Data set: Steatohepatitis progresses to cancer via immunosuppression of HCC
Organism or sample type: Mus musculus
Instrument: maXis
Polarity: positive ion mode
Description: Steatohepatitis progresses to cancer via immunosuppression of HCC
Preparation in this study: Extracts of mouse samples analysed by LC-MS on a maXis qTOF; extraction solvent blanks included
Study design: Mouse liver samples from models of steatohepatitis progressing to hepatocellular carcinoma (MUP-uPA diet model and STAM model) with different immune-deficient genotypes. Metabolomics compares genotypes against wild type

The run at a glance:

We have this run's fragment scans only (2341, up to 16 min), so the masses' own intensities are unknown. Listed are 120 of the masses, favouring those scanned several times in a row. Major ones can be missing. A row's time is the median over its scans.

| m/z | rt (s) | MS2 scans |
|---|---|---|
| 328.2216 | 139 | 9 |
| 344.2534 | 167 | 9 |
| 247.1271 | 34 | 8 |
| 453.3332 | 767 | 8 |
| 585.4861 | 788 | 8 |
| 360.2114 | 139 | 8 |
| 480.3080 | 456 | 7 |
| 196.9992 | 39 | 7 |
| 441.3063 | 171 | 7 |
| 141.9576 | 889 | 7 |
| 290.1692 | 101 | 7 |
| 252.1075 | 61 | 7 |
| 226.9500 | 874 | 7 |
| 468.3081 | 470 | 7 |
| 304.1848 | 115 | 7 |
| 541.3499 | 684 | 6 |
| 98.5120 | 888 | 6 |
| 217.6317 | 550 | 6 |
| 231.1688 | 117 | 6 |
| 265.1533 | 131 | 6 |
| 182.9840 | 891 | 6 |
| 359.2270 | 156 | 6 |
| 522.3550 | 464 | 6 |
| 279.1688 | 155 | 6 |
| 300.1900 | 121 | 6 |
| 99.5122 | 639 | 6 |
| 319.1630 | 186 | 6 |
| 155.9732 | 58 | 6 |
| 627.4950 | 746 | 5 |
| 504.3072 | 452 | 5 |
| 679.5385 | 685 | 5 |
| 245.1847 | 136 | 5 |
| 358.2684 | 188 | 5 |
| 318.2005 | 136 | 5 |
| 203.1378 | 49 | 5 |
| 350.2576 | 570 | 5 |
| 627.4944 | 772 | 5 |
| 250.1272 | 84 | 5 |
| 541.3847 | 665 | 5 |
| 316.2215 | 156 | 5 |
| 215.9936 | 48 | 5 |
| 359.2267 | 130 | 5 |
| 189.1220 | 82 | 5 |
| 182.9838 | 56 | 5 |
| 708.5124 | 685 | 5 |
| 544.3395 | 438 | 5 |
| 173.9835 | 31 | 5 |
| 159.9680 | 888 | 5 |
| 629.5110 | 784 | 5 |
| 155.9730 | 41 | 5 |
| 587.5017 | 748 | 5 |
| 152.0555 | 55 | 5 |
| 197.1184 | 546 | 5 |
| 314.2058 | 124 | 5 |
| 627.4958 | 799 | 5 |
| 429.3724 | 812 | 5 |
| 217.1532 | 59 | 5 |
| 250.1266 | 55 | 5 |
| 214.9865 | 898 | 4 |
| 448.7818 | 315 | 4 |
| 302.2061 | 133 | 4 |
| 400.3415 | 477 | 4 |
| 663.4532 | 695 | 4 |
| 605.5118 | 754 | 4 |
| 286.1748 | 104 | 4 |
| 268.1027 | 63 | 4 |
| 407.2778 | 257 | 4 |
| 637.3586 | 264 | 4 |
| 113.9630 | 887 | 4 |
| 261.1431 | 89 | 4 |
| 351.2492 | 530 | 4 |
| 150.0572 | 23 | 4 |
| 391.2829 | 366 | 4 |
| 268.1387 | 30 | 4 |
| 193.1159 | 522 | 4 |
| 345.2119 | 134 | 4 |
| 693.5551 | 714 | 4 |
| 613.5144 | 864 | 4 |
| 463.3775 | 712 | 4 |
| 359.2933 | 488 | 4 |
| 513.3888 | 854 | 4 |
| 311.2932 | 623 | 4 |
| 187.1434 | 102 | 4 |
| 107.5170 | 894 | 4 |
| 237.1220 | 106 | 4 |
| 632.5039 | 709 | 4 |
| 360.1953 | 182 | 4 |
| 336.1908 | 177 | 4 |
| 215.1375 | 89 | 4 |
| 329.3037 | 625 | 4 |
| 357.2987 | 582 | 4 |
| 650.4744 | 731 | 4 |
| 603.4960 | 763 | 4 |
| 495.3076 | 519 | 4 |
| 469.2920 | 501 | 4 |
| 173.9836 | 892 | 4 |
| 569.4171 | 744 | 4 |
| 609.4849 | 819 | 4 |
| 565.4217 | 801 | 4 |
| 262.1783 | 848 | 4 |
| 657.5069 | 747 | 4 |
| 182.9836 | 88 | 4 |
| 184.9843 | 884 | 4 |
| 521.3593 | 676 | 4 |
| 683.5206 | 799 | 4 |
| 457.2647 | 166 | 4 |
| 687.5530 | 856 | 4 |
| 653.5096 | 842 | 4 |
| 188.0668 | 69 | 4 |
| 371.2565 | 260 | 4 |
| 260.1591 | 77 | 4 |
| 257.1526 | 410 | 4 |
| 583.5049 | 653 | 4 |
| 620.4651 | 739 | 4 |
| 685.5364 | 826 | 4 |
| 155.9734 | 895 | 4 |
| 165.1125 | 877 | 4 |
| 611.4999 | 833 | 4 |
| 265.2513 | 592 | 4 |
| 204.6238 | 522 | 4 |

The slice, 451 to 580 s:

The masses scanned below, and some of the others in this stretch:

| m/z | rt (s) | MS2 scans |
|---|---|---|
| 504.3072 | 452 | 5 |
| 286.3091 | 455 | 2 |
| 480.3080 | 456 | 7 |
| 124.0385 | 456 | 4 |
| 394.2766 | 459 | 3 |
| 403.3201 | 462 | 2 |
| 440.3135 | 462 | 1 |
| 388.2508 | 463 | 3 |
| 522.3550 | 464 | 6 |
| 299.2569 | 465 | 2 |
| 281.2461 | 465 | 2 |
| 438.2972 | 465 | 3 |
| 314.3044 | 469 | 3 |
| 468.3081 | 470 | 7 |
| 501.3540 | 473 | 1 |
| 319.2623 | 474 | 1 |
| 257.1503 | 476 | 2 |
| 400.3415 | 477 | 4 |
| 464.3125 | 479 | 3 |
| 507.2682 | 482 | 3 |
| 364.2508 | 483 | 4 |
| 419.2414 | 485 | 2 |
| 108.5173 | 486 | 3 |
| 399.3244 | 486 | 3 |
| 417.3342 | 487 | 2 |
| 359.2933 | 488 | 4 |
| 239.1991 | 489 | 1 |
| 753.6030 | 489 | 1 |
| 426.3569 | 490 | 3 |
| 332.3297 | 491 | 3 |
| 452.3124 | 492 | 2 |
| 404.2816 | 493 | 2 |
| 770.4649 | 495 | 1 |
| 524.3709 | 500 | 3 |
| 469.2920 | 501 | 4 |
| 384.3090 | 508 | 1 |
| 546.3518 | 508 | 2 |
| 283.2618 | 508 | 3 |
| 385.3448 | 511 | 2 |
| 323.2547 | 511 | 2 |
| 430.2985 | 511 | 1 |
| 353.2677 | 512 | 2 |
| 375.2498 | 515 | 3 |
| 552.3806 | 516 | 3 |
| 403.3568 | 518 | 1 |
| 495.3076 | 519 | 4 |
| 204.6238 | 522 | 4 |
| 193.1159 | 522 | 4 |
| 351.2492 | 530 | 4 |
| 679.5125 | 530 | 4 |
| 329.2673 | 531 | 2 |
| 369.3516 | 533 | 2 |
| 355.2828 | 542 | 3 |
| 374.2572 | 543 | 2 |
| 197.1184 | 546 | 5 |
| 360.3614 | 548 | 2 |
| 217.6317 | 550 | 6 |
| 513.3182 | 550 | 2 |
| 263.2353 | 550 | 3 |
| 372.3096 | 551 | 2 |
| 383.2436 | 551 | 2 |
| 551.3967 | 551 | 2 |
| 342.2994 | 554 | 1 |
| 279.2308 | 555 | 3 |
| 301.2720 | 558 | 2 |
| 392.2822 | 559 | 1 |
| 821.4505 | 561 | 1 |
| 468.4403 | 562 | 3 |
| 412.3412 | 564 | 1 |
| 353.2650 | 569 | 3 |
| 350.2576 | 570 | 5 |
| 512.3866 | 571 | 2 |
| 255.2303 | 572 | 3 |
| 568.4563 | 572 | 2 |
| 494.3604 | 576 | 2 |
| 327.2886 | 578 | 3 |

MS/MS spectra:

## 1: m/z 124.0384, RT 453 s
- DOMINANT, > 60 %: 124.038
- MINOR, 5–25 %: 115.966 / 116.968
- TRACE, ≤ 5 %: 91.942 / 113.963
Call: Best ion formula, uncertain: C6H6NO2+. A better scan would help confirm this.

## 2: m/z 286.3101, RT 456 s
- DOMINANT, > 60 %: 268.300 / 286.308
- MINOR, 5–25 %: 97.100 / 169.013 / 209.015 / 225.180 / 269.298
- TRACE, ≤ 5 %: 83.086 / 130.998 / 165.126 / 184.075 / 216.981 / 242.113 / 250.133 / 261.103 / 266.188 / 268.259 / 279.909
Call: Likely the lipid SPB 18:0;O (C18H39NO, [M+H]+). A better scan would help confirm this. Confidence 0.74.
Peak assignments: 83.086 = C6H11+ | 97.100 = C7H13+ | 268.300 = C18H38N+ (loss of H2O) | 286.308 = C18H40NO+ (precursor)

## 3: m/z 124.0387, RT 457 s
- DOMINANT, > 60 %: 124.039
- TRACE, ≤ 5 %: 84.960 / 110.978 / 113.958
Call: Best ion formula, uncertain: C6H6NO2+.

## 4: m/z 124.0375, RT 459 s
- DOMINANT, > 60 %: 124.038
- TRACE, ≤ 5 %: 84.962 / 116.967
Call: Ion formula C6H6NO2+; adduct and structure open. A better scan would help confirm this.

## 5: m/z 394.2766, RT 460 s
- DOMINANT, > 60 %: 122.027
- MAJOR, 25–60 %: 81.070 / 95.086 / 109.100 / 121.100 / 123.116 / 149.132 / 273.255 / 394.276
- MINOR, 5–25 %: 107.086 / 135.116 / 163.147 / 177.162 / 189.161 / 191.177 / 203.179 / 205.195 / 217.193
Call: Tentatively S-geranylgeranyl-cysteine, CC(C)=CCCC(C)=CCCC(C)=CCCC(C)=CCSCC(N)C(=O)O (C23H39NO2S, [M+H]+). Confidence 0.56. Class: Prenol lipids.
Peak assignments: 81.070 = C6H9+ | 95.086 = C7H11+ | 107.086 = C8H11+ | 109.100 = C8H13+ | 121.100 = C9H13+ | 122.027 = C3H8NO2S+ | 123.116 = C9H15+ | 135.116 = C10H15+ | 149.132 = C11H17+ | 163.147 = C12H19+ | 177.162 = C13H21+ | 189.161 = C14H21+ | 191.177 = C14H23+ | 205.195 = C15H25+ | 217.193 = C16H25+ | 273.255 = C20H33+ | 394.276 = C23H40NO2S+ (precursor)
Possible structures for C23H39NO2S [M+H]+ (probability): S-geranylgeranyl-cysteine, CC(C)=CCCC(C)=CCCC(C)=CCCC(C)=CCSCC(N)C(=O)O, p=0.56 | CC(C)=CCCC(C)=CCC(C=C(C)CCC=C(C)C)SCC(N)C(=O)O, p=0.06 | CC(C)=CCCC(C)=CCCC(C)=CCCC(C)=CCNC(CS)C(=O)O, p=0.05 | CC(C)=CCCC(C)=CCCC(C)=CCCC(C)=CCOC(=O)C(N)CS, p=0.03 | something else, p=0.30

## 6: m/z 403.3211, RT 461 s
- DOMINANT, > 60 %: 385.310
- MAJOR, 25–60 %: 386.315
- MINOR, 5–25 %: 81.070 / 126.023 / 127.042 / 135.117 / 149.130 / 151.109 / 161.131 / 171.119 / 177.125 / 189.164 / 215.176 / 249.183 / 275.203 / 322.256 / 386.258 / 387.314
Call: Best ion formula, uncertain: C26H43O3+. Confidence 0.88.
Peak assignments: 81.070 = C6H9+ | 135.117 = C10H15+ | 149.130 = C11H17+ | 161.131 = C12H17+ | 177.125 = C12H17O+ | 189.164 = C14H21+ | 215.176 = C16H23+ | 249.183 = C16H25O2+ | 385.310 = C26H41O2+ (loss of H2O)

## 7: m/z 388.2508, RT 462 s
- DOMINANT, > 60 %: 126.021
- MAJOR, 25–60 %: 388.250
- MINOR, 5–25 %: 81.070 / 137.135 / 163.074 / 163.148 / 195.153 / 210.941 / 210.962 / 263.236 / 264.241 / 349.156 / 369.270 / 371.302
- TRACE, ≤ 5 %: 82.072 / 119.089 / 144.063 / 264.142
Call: Likely the lipid FA 18:2 amide of taurine (C20H37NO4S, [M+H]+). Confidence 0.75.
Peak assignments: 81.070 = C6H9+ | 119.089 = C6H15S+ | 126.021 = C2H8NO3S+ | 144.063 = C6H10NO3+ | 163.074 = C10H11O2+ | 163.148 = C12H19+ | 263.236 = C18H31O+ | 388.250 = C20H38NO4S+ (precursor)

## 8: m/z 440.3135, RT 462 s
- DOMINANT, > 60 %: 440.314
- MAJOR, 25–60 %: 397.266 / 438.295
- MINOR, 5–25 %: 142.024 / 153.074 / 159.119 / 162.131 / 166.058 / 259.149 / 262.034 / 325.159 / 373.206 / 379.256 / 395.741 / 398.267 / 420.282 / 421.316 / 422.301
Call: Best ion formula, uncertain: C28H42NO3+. A better scan would help confirm this.

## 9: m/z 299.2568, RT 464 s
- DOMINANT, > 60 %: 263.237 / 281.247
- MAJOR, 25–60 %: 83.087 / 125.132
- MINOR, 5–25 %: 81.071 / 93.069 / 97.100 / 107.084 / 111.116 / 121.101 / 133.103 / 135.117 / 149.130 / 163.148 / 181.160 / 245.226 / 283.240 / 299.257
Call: Ion formula C18H35O3+; adduct and structure open. Confidence 1.00.
Peak assignments: 83.087 = C6H11+ | 93.069 = C7H9+ | 97.100 = C7H13+ | 107.084 = C8H11+ | 111.116 = C8H15+ | 121.101 = C9H13+ | 125.132 = C9H17+ | 135.117 = C10H15+ | 149.130 = C11H17+ | 163.148 = C12H19+ | 245.226 = C18H29+ (loss of 3 H2O) | 263.237 = C18H31O+ (loss of 2 H2O) | 281.247 = C18H33O2+ (loss of H2O) | 299.257 = C18H35O3+ (precursor)

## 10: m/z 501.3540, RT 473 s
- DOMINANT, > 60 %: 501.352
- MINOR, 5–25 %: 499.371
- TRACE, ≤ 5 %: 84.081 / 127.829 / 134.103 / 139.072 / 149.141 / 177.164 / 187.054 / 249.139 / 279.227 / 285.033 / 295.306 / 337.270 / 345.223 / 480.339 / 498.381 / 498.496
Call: Low-mass fragments fit 149.141 C5H17N4O+, 84.081 C5H10N+. Formula: undetermined. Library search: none.

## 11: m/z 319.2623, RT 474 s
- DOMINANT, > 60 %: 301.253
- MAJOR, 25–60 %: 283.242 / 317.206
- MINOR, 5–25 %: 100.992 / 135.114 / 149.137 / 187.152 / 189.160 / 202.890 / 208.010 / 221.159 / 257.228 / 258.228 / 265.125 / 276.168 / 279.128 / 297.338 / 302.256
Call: Ion formula C21H35O2+; adduct and structure open. Much of the strong signal is not assigned to this ion.

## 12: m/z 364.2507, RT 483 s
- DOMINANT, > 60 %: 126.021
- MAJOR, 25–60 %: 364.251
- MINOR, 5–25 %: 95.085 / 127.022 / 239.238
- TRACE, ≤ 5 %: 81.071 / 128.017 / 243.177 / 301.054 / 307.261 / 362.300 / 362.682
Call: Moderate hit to Tau-C16:0, CCCCCCCCCCCCCCCC(=O)NCCS(=O)(=O)O; C18H37NO4S as [M+H]+. The formula is firmer than the structure. The spectrum does not place double bonds or branches.
Peak assignments: 81.071 = C6H9+ | 95.085 = C7H11+ | 126.021 = C2H8NO3S+ | 128.017 = C5H6NOS+ | 364.251 = C18H38NO4S+ (precursor)

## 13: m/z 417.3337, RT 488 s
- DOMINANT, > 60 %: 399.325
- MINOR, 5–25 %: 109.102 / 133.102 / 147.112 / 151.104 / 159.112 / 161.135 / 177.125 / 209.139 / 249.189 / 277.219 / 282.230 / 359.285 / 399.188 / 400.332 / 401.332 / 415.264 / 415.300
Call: Ion formula C27H45O3+; adduct and structure open. Confidence 0.96.
Peak assignments: 109.102 = C8H13+ | 133.102 = C10H13+ | 177.125 = C12H17O+ | 399.325 = C27H43O2+ (loss of H2O)

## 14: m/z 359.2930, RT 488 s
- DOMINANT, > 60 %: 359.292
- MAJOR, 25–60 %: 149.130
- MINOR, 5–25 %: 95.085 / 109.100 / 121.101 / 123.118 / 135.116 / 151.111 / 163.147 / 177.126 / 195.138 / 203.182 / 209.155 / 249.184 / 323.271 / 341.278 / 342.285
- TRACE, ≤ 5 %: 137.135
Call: Ion formula C24H39O2+; adduct and structure open. Confidence 1.00. Class: Steroids and steroid derivatives.
Peak assignments: 95.085 = C7H11+ | 109.100 = C8H13+ | 121.101 = C9H13+ | 123.118 = C9H15+ | 135.116 = C10H15+ | 149.130 = C11H17+ | 151.111 = C10H15O+ | 163.147 = C12H19+ | 177.126 = C12H17O+ | 195.138 = C12H19O2+ | 209.155 = C13H21O2+ | 249.184 = C16H25O2+ | 323.271 = C24H35+ (loss of 2 H2O) | 359.292 = C24H39O2+ (precursor)

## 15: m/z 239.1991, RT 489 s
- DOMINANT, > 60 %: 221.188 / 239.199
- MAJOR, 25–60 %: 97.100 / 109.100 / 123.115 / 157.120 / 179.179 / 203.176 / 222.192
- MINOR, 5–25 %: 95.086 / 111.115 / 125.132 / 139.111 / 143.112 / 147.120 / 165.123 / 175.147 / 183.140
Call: Ion formula C15H27O2+; adduct and structure open. Confidence 1.00.
Peak assignments: 95.086 = C7H11+ | 97.100 = C7H13+ | 109.100 = C8H13+ | 111.115 = C8H15+ | 123.115 = C9H15+ | 125.132 = C9H17+ | 139.111 = C9H15O+ | 157.120 = C9H17O2+ (loss of C6H10) | 175.147 = C13H19+ | 179.179 = C13H23+ (loss of C2H4O2) | 203.176 = C15H23+ (loss of 2 H2O) | 221.188 = C15H25O+ (loss of H2O) | 239.199 = C15H27O2+ (precursor)

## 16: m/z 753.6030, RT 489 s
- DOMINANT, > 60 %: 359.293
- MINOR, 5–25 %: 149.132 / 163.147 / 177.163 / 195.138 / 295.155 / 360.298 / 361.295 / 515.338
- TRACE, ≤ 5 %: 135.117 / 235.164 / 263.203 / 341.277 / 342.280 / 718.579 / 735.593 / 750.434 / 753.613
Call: Ion formula C48H81O6+; adduct and structure open. Confidence 1.00. Class: Steroids and steroid derivatives.
Peak assignments: 149.132 = C11H17+ | 163.147 = C12H19+ | 177.163 = C13H21+ | 195.138 = C12H19O2+ | 295.155 = C16H23O5+ | 359.293 = C24H39O2+ | 515.338 = C31H47O6+ | 735.593 = C48H79O5+ (loss of H2O)

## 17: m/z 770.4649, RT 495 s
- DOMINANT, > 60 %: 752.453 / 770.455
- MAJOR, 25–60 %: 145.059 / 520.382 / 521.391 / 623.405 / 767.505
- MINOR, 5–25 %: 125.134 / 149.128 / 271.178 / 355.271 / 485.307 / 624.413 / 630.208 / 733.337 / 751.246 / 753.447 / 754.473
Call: Losses from the precursor: H2O to 752.453, C6H10O4 to 624.413. Low-mass fragments fit 125.134 C9H17+. Formula: undetermined. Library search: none.

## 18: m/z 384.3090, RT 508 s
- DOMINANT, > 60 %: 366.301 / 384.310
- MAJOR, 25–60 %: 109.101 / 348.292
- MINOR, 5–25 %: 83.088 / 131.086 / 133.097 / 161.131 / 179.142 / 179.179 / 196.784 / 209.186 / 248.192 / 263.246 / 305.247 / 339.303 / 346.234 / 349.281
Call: Best ion formula, uncertain: C22H42NO4+.

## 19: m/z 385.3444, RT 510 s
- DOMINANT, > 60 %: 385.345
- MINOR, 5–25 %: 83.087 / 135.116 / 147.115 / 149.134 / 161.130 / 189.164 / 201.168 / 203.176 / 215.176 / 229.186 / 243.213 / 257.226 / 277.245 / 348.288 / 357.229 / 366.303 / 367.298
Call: Best ion formula, uncertain: C27H45O+.

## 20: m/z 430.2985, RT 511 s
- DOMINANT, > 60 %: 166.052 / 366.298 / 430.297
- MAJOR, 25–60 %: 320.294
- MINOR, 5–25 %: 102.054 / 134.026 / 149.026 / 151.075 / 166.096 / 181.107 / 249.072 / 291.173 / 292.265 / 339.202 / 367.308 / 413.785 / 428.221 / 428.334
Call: Best ion formula, uncertain: C23H44NO4S+. A better scan would help confirm this. Confidence 0.81.
Peak assignments: 102.054 = C4H8NO2+ | 134.026 = C4H8NO2S+ | 149.026 = C5H9O3S+ | 151.075 = C9H11O2+ | 166.052 = C5H12NO3S+ | 292.265 = C19H34NO+ | 320.294 = C21H38NO+ | 366.298 = C22H40NO3+ (loss of CH4OS) | 430.297 = C23H44NO4S+ (precursor)

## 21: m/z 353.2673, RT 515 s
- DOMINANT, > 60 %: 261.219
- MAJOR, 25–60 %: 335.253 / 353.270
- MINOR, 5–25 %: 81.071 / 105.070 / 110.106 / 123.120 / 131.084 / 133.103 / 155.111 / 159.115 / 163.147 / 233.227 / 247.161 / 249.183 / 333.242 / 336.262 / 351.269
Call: Ion formula C21H37O4+; adduct and structure open. Confidence 0.90.
Peak assignments: 81.071 = C6H9+ | 105.070 = C8H9+ | 131.084 = C10H11+ | 159.115 = C12H15+ | 163.147 = C12H19+ | 233.227 = C17H29+ | 249.183 = C16H25O2+ | 261.219 = C18H29O+ (loss of C3H8O3) | 335.253 = C21H35O3+ (loss of H2O) | 353.270 = C21H37O4+ (precursor)

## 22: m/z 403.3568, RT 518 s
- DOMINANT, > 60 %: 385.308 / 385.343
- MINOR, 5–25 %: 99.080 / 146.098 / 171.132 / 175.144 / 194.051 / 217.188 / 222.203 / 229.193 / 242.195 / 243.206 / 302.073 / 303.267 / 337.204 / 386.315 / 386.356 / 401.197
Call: Best ion formula, uncertain: C27H47O2+. Much of the strong signal is not assigned to this ion.

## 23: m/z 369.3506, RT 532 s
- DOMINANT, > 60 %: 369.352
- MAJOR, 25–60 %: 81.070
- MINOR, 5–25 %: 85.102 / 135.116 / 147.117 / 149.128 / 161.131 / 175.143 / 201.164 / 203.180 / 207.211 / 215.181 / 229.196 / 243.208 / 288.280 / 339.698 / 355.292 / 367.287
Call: Ion formula C27H45+; adduct and structure open. Confidence 0.93.
Peak assignments: 81.070 = C6H9+ | 85.102 = C6H13+ | 135.116 = C10H15+ | 147.117 = C11H15+ | 161.131 = C12H17+ | 201.164 = C15H21+ | 203.180 = C15H23+ | 207.211 = C15H27+ | 229.196 = C17H25+ | 243.208 = C18H27+ | 369.352 = C27H45+ (precursor)

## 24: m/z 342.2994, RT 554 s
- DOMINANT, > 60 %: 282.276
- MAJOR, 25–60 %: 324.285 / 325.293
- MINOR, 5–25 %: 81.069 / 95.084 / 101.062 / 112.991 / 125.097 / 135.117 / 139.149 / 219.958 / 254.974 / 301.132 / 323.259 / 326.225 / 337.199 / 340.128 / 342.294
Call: Ion formula C20H40NO3+; adduct and structure open. Confidence 0.93.
Peak assignments: 81.069 = C6H9+ | 95.084 = C7H11+ | 125.097 = C8H13O+ | 135.117 = C10H15+ | 139.149 = C10H19+ | 282.276 = C18H36NO+ (loss of C2H4O2) | 324.285 = C20H38NO2+ (loss of H2O) | 342.294 = C20H40NO3+ (precursor)

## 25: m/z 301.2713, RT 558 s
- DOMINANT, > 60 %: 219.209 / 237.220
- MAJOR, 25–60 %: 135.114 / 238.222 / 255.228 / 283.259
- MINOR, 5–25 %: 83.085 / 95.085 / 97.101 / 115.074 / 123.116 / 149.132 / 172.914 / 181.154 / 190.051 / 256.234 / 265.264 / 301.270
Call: Ion formula C18H37O3+; adduct and structure open. Confidence 0.95.
Peak assignments: 83.085 = C6H11+ | 95.085 = C7H11+ | 97.101 = C7H13+ | 115.074 = C6H11O2+ | 123.116 = C9H15+ | 149.132 = C11H17+ | 219.209 = C16H27+ | 237.220 = C16H29O+ | 255.228 = C16H31O2+ (loss of C2H6O) | 283.259 = C18H35O2+ (loss of H2O) | 301.270 = C18H37O3+ (precursor)

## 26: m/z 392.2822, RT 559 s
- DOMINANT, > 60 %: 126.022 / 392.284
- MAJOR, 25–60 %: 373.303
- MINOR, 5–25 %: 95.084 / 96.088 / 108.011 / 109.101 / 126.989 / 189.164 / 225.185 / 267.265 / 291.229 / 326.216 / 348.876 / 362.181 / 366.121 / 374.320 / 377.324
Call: [M+H]+ of C20H41NO4S; a weak lead is Tau-C18:0, CCCCCCCCCCCCCCCCCC(=O)NCCS(=O)(=O)O or something close to it. Confidence 0.60. Class: Fatty Acyls.
Peak assignments: 95.084 = C7H11+ | 108.011 = C2H6NO2S+ | 109.101 = C8H13+ | 126.022 = C2H8NO3S+ | 189.164 = C14H21+ | 225.185 = C14H25O2+ | 267.265 = C18H35O+ | 291.229 = C19H31O2+ | 326.216 = C18H32NO2S+ | 392.284 = C20H42NO4S+ (precursor)

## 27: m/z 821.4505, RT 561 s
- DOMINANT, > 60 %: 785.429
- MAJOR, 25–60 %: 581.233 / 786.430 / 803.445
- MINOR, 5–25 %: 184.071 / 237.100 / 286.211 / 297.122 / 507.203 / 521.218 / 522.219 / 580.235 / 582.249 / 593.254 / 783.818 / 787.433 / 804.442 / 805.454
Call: Losses from the precursor: H2O to 803.445, 2 H2O to 785.429. Formula: undetermined. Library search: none.

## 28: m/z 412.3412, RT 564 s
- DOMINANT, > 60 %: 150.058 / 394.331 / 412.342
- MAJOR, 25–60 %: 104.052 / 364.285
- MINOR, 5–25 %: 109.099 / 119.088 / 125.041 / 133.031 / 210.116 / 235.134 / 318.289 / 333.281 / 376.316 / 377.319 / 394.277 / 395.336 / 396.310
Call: Losses from the precursor: H2O to 394.331. Formula: undetermined. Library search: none.

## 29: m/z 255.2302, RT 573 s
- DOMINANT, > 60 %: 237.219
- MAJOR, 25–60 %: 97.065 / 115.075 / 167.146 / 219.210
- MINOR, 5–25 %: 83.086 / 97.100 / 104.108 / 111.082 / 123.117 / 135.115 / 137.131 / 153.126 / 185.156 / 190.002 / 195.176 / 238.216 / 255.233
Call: Ion formula C16H31O2+; adduct and structure open. Confidence 1.00.
Peak assignments: 83.086 = C6H11+ | 97.065 = C6H9O+ | 97.100 = C7H13+ | 115.075 = C6H11O2+ | 123.117 = C9H15+ | 135.115 = C10H15+ | 137.131 = C10H17+ | 153.126 = C10H17O+ | 219.210 = C16H27+ (loss of 2 H2O) | 237.219 = C16H29O+ (loss of H2O) | 255.233 = C16H31O2+ (precursor)

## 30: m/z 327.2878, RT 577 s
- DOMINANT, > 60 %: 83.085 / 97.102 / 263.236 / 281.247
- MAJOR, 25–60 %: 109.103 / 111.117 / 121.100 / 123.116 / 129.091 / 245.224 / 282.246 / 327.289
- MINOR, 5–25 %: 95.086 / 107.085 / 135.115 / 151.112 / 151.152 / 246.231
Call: Ion formula C20H39O3+; adduct and structure open. Confidence 0.94. Class: Fatty Acyls.
Peak assignments: 83.085 = C6H11+ | 95.086 = C7H11+ | 97.102 = C7H13+ | 107.085 = C8H11+ | 111.117 = C8H15+ | 121.100 = C9H13+ | 123.116 = C9H15+ | 129.091 = C7H13O2+ | 135.115 = C10H15+ | 151.112 = C10H15O+ | 245.224 = C18H29+ | 263.236 = C18H31O+ | 281.247 = C18H33O2+ (loss of C2H6O) | 327.289 = C20H39O3+ (precursor)

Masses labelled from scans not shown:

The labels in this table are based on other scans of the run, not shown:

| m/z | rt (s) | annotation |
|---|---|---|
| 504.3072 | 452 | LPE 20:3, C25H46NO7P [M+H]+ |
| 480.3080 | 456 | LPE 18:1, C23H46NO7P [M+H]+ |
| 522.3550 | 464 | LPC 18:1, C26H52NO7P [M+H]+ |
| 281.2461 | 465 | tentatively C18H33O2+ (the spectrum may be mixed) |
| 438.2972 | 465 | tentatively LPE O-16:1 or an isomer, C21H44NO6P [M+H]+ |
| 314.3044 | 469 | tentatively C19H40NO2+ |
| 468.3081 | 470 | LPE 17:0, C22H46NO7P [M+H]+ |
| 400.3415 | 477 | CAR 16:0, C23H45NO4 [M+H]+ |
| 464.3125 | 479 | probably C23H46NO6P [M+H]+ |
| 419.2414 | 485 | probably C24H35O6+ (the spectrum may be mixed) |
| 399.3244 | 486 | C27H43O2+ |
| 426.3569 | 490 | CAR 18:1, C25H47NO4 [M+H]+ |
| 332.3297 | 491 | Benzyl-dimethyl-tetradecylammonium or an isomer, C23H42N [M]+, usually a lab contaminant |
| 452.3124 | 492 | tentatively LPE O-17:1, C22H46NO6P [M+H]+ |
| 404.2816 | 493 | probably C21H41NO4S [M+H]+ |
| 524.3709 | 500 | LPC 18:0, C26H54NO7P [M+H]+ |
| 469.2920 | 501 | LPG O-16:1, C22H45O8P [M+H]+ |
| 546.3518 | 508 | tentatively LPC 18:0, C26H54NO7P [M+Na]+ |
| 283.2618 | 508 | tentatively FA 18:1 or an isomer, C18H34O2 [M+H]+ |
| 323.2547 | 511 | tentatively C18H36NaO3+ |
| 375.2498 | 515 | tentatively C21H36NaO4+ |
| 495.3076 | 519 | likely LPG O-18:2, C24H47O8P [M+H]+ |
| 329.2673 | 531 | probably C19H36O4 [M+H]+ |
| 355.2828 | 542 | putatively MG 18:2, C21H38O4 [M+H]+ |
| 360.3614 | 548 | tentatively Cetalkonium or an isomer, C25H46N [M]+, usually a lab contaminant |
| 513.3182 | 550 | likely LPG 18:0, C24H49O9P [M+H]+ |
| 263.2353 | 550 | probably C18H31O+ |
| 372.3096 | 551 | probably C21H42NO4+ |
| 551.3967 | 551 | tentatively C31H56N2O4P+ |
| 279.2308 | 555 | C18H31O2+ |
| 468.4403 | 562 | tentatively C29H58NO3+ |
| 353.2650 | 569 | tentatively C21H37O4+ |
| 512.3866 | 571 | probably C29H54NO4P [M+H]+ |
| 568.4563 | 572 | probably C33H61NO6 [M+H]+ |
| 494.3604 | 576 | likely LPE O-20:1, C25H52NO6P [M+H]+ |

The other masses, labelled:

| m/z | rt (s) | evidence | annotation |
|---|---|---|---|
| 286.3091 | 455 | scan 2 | likely SPB 18:0;O, C18H39NO [M+H]+ |
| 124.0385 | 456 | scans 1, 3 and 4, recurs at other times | tentatively C6H6NO2+ (perhaps background, or a peak's tail) |
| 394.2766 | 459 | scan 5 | tentatively S-geranylgeranyl-cysteine, C23H39NO2S [M+H]+ |
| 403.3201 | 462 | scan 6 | tentatively C26H43O3+ |
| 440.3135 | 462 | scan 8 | tentatively C28H42NO3+ |
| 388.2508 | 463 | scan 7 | likely FA 18:2 amide of taurine, C20H37NO4S [M+H]+ |
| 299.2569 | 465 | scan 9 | C18H35O3+ |
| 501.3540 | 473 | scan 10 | no label |
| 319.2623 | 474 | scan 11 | probably C21H35O2+ (the spectrum may be mixed) |
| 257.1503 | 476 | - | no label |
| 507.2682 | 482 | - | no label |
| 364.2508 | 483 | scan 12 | tentatively Tau-C16:0 or an isomer, C18H37NO4S [M+H]+ |
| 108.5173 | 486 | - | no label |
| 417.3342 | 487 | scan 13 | C27H45O3+ |
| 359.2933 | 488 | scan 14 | C24H39O2+ |
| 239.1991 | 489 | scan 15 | C15H27O2+ |
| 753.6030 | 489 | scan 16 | C48H81O6+ |
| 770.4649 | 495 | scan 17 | no label |
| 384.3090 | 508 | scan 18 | tentatively C22H42NO4+ |
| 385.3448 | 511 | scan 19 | tentatively C27H45O+ |
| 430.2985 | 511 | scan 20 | tentatively C23H44NO4S+ |
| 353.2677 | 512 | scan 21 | C21H37O4+ |
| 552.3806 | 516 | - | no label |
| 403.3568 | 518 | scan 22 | tentatively C27H47O2+ (the spectrum may be mixed) |
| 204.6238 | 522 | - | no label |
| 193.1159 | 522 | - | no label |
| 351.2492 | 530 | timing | probably [M+Na]+ of the molecule that gives 329.2673 (C19H36O4) |
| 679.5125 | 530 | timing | probably [2M+Na]+ of the molecule that gives 329.2673 (C19H36O4) |
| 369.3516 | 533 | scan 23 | C27H45+ |
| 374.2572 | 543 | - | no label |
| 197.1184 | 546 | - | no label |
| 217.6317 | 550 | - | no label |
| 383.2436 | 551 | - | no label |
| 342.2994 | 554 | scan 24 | C20H40NO3+ |
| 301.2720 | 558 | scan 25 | C18H37O3+ |
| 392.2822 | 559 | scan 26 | tentatively Tau-C18:0 or an isomer, C20H41NO4S [M+H]+ |
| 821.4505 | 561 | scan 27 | no label |
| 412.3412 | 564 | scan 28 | no label |
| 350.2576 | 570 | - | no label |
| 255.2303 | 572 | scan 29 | C16H31O2+ |
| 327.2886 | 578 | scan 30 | C20H39O3+ |

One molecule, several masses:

- At 531 s, 3 masses probably come from one molecule, C19H36O4: 329.2673 [M+H]+, 351.2492 [M+Na]+ and 679.5125 [2M+Na]+.